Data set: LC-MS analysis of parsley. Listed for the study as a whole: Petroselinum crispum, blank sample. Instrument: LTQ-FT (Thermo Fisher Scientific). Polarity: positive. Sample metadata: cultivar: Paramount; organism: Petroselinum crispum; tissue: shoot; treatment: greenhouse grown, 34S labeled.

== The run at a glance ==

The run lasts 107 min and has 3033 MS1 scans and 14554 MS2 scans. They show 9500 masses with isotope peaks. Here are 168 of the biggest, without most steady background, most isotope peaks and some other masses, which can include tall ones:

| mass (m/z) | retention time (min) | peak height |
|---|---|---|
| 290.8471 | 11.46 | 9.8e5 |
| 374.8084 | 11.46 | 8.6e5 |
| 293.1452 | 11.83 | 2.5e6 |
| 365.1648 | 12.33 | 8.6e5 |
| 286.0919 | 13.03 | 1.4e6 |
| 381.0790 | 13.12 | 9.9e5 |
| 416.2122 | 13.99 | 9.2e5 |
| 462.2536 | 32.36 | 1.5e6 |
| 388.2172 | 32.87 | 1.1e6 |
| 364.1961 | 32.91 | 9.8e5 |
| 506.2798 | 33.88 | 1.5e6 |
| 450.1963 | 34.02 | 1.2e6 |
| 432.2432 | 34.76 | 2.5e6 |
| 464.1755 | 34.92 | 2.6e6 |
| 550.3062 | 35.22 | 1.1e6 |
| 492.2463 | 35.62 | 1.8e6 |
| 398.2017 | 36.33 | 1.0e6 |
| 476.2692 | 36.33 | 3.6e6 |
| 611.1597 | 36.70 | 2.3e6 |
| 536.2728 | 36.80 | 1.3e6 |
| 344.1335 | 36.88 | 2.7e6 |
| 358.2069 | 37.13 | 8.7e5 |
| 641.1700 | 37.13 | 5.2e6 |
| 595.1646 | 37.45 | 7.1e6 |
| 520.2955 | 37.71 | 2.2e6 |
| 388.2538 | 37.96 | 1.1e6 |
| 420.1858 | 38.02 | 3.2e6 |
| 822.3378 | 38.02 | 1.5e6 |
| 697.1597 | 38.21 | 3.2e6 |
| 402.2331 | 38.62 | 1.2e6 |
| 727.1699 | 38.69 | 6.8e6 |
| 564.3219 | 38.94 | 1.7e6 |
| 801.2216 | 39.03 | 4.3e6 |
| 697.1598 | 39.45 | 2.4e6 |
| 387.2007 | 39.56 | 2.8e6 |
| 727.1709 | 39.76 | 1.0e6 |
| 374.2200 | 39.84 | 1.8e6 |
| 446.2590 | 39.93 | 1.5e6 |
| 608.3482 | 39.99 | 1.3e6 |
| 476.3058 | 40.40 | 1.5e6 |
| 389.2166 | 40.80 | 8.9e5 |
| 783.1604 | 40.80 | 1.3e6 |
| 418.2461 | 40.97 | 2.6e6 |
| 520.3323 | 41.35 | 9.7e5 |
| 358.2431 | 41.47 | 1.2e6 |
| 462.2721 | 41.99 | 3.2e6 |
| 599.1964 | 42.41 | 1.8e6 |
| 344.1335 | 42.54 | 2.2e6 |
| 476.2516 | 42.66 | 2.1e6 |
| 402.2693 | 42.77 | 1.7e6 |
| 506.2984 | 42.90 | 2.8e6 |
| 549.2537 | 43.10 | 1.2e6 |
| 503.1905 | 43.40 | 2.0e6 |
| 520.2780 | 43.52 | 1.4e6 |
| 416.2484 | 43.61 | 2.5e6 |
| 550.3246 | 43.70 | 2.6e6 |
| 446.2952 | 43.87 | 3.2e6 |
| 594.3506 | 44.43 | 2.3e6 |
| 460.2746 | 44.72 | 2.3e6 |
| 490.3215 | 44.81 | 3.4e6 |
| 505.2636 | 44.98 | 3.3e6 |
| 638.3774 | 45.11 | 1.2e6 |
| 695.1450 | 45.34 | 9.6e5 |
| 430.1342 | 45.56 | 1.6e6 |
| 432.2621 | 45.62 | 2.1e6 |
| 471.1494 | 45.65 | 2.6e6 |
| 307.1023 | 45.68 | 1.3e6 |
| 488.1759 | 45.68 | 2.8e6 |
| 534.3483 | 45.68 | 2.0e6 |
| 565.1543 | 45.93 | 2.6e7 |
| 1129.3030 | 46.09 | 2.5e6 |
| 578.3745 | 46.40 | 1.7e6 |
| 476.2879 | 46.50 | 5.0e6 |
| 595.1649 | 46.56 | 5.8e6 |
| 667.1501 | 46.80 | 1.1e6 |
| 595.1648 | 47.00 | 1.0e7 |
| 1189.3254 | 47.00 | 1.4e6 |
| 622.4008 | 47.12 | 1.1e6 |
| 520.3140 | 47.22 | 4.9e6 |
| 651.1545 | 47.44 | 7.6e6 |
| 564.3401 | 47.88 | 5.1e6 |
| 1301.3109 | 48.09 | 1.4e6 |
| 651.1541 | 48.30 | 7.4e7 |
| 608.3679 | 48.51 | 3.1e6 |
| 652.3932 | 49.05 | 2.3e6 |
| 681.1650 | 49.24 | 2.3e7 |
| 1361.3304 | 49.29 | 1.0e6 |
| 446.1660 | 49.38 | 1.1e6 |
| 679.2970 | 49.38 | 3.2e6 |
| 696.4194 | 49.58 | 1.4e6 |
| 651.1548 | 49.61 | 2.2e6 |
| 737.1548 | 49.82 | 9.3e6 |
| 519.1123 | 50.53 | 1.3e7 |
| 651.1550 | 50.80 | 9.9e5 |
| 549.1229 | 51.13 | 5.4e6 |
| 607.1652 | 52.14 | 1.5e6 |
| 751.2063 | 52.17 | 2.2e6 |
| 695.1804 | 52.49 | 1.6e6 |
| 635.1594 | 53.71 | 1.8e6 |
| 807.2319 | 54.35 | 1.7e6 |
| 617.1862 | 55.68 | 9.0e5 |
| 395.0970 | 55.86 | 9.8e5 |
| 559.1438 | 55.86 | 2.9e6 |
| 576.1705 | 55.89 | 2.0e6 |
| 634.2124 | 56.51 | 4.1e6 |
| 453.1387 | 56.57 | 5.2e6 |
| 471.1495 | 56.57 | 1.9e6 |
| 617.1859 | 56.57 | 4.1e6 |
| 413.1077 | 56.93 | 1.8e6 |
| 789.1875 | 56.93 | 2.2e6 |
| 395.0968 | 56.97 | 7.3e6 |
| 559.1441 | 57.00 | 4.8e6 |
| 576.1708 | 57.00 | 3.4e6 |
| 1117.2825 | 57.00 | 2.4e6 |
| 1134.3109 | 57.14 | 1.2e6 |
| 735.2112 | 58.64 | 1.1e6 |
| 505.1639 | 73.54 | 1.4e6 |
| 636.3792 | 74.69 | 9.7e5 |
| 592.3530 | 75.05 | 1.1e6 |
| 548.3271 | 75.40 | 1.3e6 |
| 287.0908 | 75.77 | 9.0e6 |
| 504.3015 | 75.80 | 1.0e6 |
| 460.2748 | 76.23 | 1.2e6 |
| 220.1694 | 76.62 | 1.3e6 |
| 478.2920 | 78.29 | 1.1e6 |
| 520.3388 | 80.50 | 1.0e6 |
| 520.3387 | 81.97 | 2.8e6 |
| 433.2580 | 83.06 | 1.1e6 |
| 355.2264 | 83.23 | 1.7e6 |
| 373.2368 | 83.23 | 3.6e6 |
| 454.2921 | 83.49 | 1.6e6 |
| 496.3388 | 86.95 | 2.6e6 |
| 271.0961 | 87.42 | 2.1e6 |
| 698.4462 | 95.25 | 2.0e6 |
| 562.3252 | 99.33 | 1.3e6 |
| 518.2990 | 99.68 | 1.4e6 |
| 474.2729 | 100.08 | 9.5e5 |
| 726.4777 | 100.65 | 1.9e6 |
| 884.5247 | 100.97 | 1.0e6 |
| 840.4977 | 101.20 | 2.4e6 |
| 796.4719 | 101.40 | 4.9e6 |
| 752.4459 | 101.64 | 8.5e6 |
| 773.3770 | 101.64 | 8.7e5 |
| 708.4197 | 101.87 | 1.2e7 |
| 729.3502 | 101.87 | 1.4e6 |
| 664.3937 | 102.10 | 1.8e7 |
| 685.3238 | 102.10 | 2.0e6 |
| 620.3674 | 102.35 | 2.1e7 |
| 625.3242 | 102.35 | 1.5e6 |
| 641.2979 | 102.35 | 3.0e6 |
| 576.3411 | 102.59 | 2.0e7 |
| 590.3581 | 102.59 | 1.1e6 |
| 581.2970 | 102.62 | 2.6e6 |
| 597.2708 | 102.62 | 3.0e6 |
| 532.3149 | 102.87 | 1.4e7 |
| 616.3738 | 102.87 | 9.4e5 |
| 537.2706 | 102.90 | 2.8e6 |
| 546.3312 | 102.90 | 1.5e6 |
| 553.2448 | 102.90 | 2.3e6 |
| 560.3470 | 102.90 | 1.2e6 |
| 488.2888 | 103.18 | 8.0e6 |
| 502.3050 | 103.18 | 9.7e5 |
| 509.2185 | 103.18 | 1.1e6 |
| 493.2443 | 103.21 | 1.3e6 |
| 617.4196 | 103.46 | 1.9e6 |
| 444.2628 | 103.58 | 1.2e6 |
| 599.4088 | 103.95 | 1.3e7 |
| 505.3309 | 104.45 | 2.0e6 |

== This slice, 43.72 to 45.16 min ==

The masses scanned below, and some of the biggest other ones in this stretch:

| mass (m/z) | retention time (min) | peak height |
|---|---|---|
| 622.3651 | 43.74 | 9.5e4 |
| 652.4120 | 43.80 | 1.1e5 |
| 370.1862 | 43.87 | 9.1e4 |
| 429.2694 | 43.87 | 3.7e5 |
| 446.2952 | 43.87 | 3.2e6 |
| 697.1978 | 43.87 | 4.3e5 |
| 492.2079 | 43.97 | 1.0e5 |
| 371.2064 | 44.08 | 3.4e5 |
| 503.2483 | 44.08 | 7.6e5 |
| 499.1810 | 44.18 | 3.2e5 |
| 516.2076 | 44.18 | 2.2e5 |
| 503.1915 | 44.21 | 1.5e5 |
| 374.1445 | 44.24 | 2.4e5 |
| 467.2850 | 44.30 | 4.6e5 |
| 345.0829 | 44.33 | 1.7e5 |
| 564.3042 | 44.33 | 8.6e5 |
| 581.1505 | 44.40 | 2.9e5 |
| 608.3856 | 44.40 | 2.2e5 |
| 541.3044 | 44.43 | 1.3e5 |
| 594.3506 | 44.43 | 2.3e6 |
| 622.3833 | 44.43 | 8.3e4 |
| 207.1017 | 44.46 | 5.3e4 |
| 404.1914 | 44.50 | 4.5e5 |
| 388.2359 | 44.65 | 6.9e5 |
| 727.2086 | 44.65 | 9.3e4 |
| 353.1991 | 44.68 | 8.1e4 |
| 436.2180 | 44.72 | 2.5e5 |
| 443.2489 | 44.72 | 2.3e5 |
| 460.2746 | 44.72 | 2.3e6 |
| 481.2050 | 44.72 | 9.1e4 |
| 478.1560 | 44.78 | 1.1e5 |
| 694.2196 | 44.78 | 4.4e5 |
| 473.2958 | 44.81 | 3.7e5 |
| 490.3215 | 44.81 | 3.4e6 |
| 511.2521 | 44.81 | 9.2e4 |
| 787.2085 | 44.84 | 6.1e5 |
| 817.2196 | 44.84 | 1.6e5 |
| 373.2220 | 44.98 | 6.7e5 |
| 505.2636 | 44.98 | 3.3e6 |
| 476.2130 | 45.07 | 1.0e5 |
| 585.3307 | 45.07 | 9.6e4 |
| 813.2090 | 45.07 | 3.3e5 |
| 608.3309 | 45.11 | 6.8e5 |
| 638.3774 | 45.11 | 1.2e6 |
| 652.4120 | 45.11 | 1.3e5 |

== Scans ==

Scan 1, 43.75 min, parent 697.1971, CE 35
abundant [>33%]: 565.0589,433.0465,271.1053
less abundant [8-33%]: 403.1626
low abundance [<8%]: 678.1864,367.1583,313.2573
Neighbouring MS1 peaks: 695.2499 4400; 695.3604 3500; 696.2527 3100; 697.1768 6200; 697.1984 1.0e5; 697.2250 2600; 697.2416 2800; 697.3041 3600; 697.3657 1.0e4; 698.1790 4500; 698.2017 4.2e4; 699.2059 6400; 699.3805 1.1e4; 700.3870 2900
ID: The ion is C31H37O18+. This scan alone may not settle the call. Much of the strong signal is not assigned to this ion.

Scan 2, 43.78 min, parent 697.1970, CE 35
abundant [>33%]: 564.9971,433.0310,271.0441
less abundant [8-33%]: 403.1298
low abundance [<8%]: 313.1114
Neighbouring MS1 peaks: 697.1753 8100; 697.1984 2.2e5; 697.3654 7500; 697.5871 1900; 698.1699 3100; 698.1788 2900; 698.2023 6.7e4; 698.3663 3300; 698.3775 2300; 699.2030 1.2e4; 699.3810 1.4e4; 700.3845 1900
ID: The ion is C31H37O18+. This scan alone may not settle the call. Much of the strong signal is not assigned to this ion.

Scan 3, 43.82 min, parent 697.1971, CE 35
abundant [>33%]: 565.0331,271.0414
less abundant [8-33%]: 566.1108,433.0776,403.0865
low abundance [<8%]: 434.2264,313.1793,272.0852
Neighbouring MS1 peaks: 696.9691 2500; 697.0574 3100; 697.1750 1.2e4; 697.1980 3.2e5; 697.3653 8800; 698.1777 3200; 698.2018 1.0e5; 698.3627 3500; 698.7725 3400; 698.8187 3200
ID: The ion is C31H37O18+. This scan alone may not settle the call.

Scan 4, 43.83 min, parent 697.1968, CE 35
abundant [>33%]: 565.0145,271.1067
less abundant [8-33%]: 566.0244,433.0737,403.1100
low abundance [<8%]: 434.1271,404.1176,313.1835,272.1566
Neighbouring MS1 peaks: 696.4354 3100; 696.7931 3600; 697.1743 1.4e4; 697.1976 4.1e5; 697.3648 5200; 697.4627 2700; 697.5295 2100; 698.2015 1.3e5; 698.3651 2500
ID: The ion is C31H37O18+. This scan alone may not settle the call. Much of the strong signal is not assigned to this ion.

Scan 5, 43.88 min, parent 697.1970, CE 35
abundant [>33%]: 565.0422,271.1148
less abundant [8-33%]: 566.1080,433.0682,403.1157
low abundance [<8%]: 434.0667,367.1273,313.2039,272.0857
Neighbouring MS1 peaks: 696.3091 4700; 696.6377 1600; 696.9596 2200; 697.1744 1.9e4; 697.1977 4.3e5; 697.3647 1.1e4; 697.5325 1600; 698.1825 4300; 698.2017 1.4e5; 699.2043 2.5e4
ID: The ion is C31H37O18+. This scan alone may not settle the call. Much of the strong signal is not assigned to this ion.

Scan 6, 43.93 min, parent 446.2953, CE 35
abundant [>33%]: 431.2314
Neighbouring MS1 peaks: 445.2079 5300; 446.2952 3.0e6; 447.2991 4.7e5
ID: Best ion formula, uncertain: C19H44NO10+. This ion alone may not settle the call. Much of the strong signal is not assigned to this ion.

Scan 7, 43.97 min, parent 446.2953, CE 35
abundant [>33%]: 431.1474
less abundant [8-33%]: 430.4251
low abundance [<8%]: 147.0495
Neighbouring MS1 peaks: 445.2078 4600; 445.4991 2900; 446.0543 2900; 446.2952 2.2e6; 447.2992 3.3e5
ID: Best ion formula, uncertain: C19H44NO10+. This ion alone may not settle the call. Much of the strong signal is not assigned to this ion.

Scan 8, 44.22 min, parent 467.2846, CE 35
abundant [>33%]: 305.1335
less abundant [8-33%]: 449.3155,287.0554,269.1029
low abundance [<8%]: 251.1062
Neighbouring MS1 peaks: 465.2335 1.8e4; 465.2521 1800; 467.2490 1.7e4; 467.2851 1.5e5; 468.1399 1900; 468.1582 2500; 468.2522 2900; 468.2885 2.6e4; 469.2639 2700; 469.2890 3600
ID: The ion is C22H43O10+. This scan alone may not settle the call. Much of the strong signal is not assigned to this ion.

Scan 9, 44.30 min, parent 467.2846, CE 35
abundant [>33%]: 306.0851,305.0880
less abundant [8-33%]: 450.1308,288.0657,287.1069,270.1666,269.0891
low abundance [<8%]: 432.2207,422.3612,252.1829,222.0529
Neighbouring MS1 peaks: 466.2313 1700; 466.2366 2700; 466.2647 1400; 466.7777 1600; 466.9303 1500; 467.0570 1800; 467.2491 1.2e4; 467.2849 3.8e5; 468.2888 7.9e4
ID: The ion is C22H43O10+. This scan alone may not settle the call. Much of the strong signal is not assigned to this ion.

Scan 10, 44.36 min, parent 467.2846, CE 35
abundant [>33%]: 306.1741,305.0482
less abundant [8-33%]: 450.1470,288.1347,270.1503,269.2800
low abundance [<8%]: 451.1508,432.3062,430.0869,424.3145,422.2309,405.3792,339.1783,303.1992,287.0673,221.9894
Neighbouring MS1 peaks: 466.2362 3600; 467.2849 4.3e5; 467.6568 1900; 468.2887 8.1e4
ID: The ion is C22H43O10+. This scan alone may not settle the call. Much of the strong signal is not assigned to this ion.

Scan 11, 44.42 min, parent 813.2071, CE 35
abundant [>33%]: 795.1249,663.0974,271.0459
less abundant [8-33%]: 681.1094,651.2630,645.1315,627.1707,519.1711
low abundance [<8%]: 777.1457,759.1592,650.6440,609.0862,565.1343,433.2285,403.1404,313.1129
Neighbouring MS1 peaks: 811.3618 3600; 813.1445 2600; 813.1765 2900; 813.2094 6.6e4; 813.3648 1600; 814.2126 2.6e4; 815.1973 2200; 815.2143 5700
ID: The ion is C35H41O22+. This scan alone may not settle the call.

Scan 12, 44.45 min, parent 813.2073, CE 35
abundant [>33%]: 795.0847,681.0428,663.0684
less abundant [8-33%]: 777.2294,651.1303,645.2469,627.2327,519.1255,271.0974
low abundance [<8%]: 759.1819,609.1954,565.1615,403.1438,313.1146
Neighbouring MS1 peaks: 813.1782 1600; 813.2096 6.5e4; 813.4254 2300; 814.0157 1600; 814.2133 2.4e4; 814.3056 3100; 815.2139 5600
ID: The ion is C35H41O22+. This scan alone may not settle the call. Much of the strong signal is not assigned to this ion.

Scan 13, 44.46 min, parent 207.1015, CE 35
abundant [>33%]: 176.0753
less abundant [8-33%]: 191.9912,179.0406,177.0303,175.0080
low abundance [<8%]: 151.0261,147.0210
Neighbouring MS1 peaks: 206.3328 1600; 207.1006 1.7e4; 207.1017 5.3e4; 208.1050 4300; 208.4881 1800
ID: Best ion formula, uncertain: C12H15O3+. This scan alone may not settle the call. Much of the strong signal is not assigned to this ion.

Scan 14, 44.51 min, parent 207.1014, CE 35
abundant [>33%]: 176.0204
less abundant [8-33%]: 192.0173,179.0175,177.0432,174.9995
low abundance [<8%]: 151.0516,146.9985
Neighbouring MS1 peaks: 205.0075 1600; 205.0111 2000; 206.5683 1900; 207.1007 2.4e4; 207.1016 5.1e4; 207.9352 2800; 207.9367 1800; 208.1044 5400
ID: Best ion formula, uncertain: C12H15O3+. This scan alone may not settle the call. Much of the strong signal is not assigned to this ion.

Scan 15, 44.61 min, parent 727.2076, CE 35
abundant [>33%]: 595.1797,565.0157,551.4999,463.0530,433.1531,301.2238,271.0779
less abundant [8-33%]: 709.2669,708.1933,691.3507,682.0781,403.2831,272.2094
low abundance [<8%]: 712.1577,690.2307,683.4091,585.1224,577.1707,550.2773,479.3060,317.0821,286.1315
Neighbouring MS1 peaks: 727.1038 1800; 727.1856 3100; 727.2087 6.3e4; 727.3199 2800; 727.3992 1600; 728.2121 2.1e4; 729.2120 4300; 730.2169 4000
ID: Best ion formula, uncertain: C32H39O19+.

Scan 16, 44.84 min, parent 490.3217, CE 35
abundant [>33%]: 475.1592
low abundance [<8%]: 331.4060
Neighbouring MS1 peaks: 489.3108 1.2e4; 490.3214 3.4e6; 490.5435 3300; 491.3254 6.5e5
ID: Best ion formula, uncertain: C21H48NO11+. This ion alone may not settle the call. Much of the strong signal is not assigned to this ion.

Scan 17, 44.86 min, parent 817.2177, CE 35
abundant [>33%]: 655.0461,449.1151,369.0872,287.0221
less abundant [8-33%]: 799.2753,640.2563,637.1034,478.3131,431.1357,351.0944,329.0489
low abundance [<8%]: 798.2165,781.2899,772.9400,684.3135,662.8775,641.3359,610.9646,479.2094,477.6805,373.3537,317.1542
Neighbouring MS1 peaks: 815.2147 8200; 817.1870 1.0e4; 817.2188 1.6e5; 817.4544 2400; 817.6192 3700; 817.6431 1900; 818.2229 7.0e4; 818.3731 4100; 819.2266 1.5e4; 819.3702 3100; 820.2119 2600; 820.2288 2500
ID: Best ion formula, uncertain: C38H41O20+.
Candidates, with the chance of each:
- 5% COc1cc(C=CC(=O)OCC2OC(OCC3OC(Oc4cc5c(O)cc(O)cc5[o+]c4-c4ccc(O)c(O)c4)C(O)C(O)C3O)C(O)C(O)C2O)cc(OC)c1O as [M]+
- 4% COc1cc(C=CC(=O)OCC2OC(OC3C(Oc4c(-c5ccc(O)cc5)oc5cc(O)cc(O)c5c4=O)OC(CO)C(O)C3O)C(O)C(O)C2O)cc(OC)c1O as [M+H]+
- 4% 7-O-(6-sinapoylglucosyl)isoorientin, COc1cc(C=CC(=O)OCC2OC(Oc3cc4oc(-c5ccc(O)c(O)c5)cc(=O)c4c(O)c3C3OC(CO)C(O)C(O)C3O)C(O)C(O)C2O)cc(OC)c1O as [M+H]+
- 3% COc1cc(C=CC(=O)OCC2OC(Oc3ccc(-c4oc5cc(O)cc(O)c5c(=O)c4OC4OC(CO)C(O)C(O)C4O)cc3)C(O)C(O)C2O)cc(OC)c1O as [M+H]+
- 3% COc1cc(C=CC(=O)OCC2OC(Oc3c(-c4ccc(O)c(O)c4)oc4cc(OC5OC(C)C(O)C(O)C5O)cc(O)c4c3=O)C(O)C(O)C2O)cc(OC)c1O as [M+H]+ (in silico)
- 81% something else
Peak formulas, by exact mass:
- 637.1034 C27H25O18+
- 449.1151 C14H25O16+
- 431.1357 C22H23O9+
- 369.0872 C9H21O15+
- 329.0489 C13H13O10+
- 317.1542 C22H21O2+

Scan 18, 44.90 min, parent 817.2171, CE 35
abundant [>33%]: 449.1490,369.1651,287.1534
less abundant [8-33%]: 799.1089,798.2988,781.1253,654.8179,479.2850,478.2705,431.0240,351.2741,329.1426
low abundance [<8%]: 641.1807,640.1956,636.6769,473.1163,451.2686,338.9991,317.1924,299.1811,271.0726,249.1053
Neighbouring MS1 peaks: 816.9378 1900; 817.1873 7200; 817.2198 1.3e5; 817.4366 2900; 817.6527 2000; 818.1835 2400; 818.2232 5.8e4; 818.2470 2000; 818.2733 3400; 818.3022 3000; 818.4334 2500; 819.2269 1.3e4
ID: Best ion formula, uncertain: C38H41O20+.

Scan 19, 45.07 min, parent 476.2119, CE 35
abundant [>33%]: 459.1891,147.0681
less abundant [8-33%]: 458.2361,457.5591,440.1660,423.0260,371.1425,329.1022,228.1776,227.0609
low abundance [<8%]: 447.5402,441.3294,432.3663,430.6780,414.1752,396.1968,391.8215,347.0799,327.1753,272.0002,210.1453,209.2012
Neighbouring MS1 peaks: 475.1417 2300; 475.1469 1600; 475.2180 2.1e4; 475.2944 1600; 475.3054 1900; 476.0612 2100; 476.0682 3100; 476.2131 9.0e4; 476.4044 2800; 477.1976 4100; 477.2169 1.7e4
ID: Best ion formula, uncertain: C21H34NO11+.
Peak formulas, by exact mass:
- 440.1660 C21H28O10+•
- 329.1022 C18H17O6+
- 147.0681 C9H9NO+•

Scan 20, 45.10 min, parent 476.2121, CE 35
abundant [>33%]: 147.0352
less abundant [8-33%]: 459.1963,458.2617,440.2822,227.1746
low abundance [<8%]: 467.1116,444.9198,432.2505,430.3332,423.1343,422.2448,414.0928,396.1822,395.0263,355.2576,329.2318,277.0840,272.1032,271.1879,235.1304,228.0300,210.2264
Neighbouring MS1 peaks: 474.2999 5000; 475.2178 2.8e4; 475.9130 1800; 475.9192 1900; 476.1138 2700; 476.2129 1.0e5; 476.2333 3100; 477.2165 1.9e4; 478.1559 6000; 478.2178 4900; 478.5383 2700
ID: Best ion formula, uncertain: C21H34NO11+. This scan alone may not settle the call. Much of the strong signal is not assigned to this ion.

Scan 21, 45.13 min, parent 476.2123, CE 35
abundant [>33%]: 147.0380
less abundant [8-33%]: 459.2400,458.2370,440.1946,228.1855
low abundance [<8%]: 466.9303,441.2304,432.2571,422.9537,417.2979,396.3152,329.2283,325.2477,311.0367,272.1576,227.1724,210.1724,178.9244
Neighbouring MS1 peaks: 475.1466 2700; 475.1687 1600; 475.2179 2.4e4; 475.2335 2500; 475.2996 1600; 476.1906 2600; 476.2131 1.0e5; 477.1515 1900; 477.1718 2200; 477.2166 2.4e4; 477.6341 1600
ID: Best ion formula, uncertain: C21H34NO11+. This scan alone may not settle the call.

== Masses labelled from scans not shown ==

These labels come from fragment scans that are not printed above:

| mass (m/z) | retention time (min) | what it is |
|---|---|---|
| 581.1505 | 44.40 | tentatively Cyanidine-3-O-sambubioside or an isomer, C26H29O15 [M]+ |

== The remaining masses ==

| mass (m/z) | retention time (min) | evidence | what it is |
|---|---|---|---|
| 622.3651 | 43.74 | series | probably an ethoxylated polymer, in a series with steps of C2H4O |
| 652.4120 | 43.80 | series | probably an ethoxylated polymer, in a series with steps of C2H4O |
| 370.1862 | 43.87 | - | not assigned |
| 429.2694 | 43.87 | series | probably an ethoxylated polymer, in a series with steps of C2H4O |
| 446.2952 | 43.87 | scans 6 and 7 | tentatively C19H44NO10+ (the spectrum may be mixed), in a PEG-type series, so probably a contaminant |
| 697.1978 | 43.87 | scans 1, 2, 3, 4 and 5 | probably C31H37O18+ (the spectrum may be mixed) |
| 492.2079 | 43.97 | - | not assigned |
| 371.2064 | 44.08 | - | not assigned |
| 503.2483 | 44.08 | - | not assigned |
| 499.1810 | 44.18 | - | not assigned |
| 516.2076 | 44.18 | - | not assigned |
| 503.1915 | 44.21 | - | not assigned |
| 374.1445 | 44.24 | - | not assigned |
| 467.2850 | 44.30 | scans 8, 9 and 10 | probably C22H43O10+ (the spectrum may be mixed) |
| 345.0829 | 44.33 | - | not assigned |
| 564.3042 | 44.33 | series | probably an ethoxylated polymer, in a series with steps of C2H4O |
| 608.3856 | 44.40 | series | probably an ethoxylated polymer, in a series with steps of C2H4O |
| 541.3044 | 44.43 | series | probably an ethoxylated polymer, in a series with steps of C2H4O |
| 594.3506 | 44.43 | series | probably an ethoxylated polymer, in a series with steps of C2H4O |
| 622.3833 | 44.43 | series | probably an ethoxylated polymer, in a series with steps of C2H4O |
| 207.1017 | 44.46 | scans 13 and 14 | tentatively C12H15O3+ (the spectrum may be mixed) |
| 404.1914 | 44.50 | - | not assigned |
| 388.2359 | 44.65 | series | probably an ethoxylated polymer, in a series with steps of C2H4O |
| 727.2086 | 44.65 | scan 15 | tentatively C32H39O19+ |
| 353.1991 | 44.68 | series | probably an ethoxylated polymer, in a series with steps of C2H4O |
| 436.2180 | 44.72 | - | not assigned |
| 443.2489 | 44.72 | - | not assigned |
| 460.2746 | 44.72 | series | probably an ethoxylated polymer, in a series with steps of C2H4O |
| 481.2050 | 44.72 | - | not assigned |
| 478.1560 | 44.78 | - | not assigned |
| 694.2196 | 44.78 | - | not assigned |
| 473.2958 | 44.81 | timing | probably [M+H]+ of the molecule that gives 490.3215 (tentatively C21H44O11), in a PEG-type series, so probably a contaminant |
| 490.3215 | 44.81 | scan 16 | tentatively C21H48NO11+ (the spectrum may be mixed), which with 473.2958 and 511.2521 fits [M+NH4]+ of C21H44O11, in a PEG-type series, so probably a contaminant |
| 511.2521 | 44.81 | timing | probably [M+K]+ of the molecule that gives 490.3215 (tentatively C21H44O11), in a PEG-type series, so probably a contaminant |
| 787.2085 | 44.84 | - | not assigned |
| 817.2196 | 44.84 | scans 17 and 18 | tentatively C38H41O20+ |
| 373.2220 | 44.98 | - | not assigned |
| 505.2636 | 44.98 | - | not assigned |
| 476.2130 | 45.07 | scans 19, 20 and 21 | tentatively C21H34NO11+ |
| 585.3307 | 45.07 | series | probably an ethoxylated polymer, in a series with steps of C2H4O |
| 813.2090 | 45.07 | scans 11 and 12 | probably C35H41O22+ |
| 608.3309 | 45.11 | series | probably an ethoxylated polymer, in a series with steps of C2H4O |
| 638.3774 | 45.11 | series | probably an ethoxylated polymer, in a series with steps of C2H4O |
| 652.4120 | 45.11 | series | probably an ethoxylated polymer, in a series with steps of C2H4O |

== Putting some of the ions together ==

- At 44.81 min, 3 masses probably come from one molecule, C21H44O11, in a PEG-type series, so probably a contaminant: 490.3215 [M+NH4]+, 473.2958 [M+H]+ and 511.2521 [M+K]+.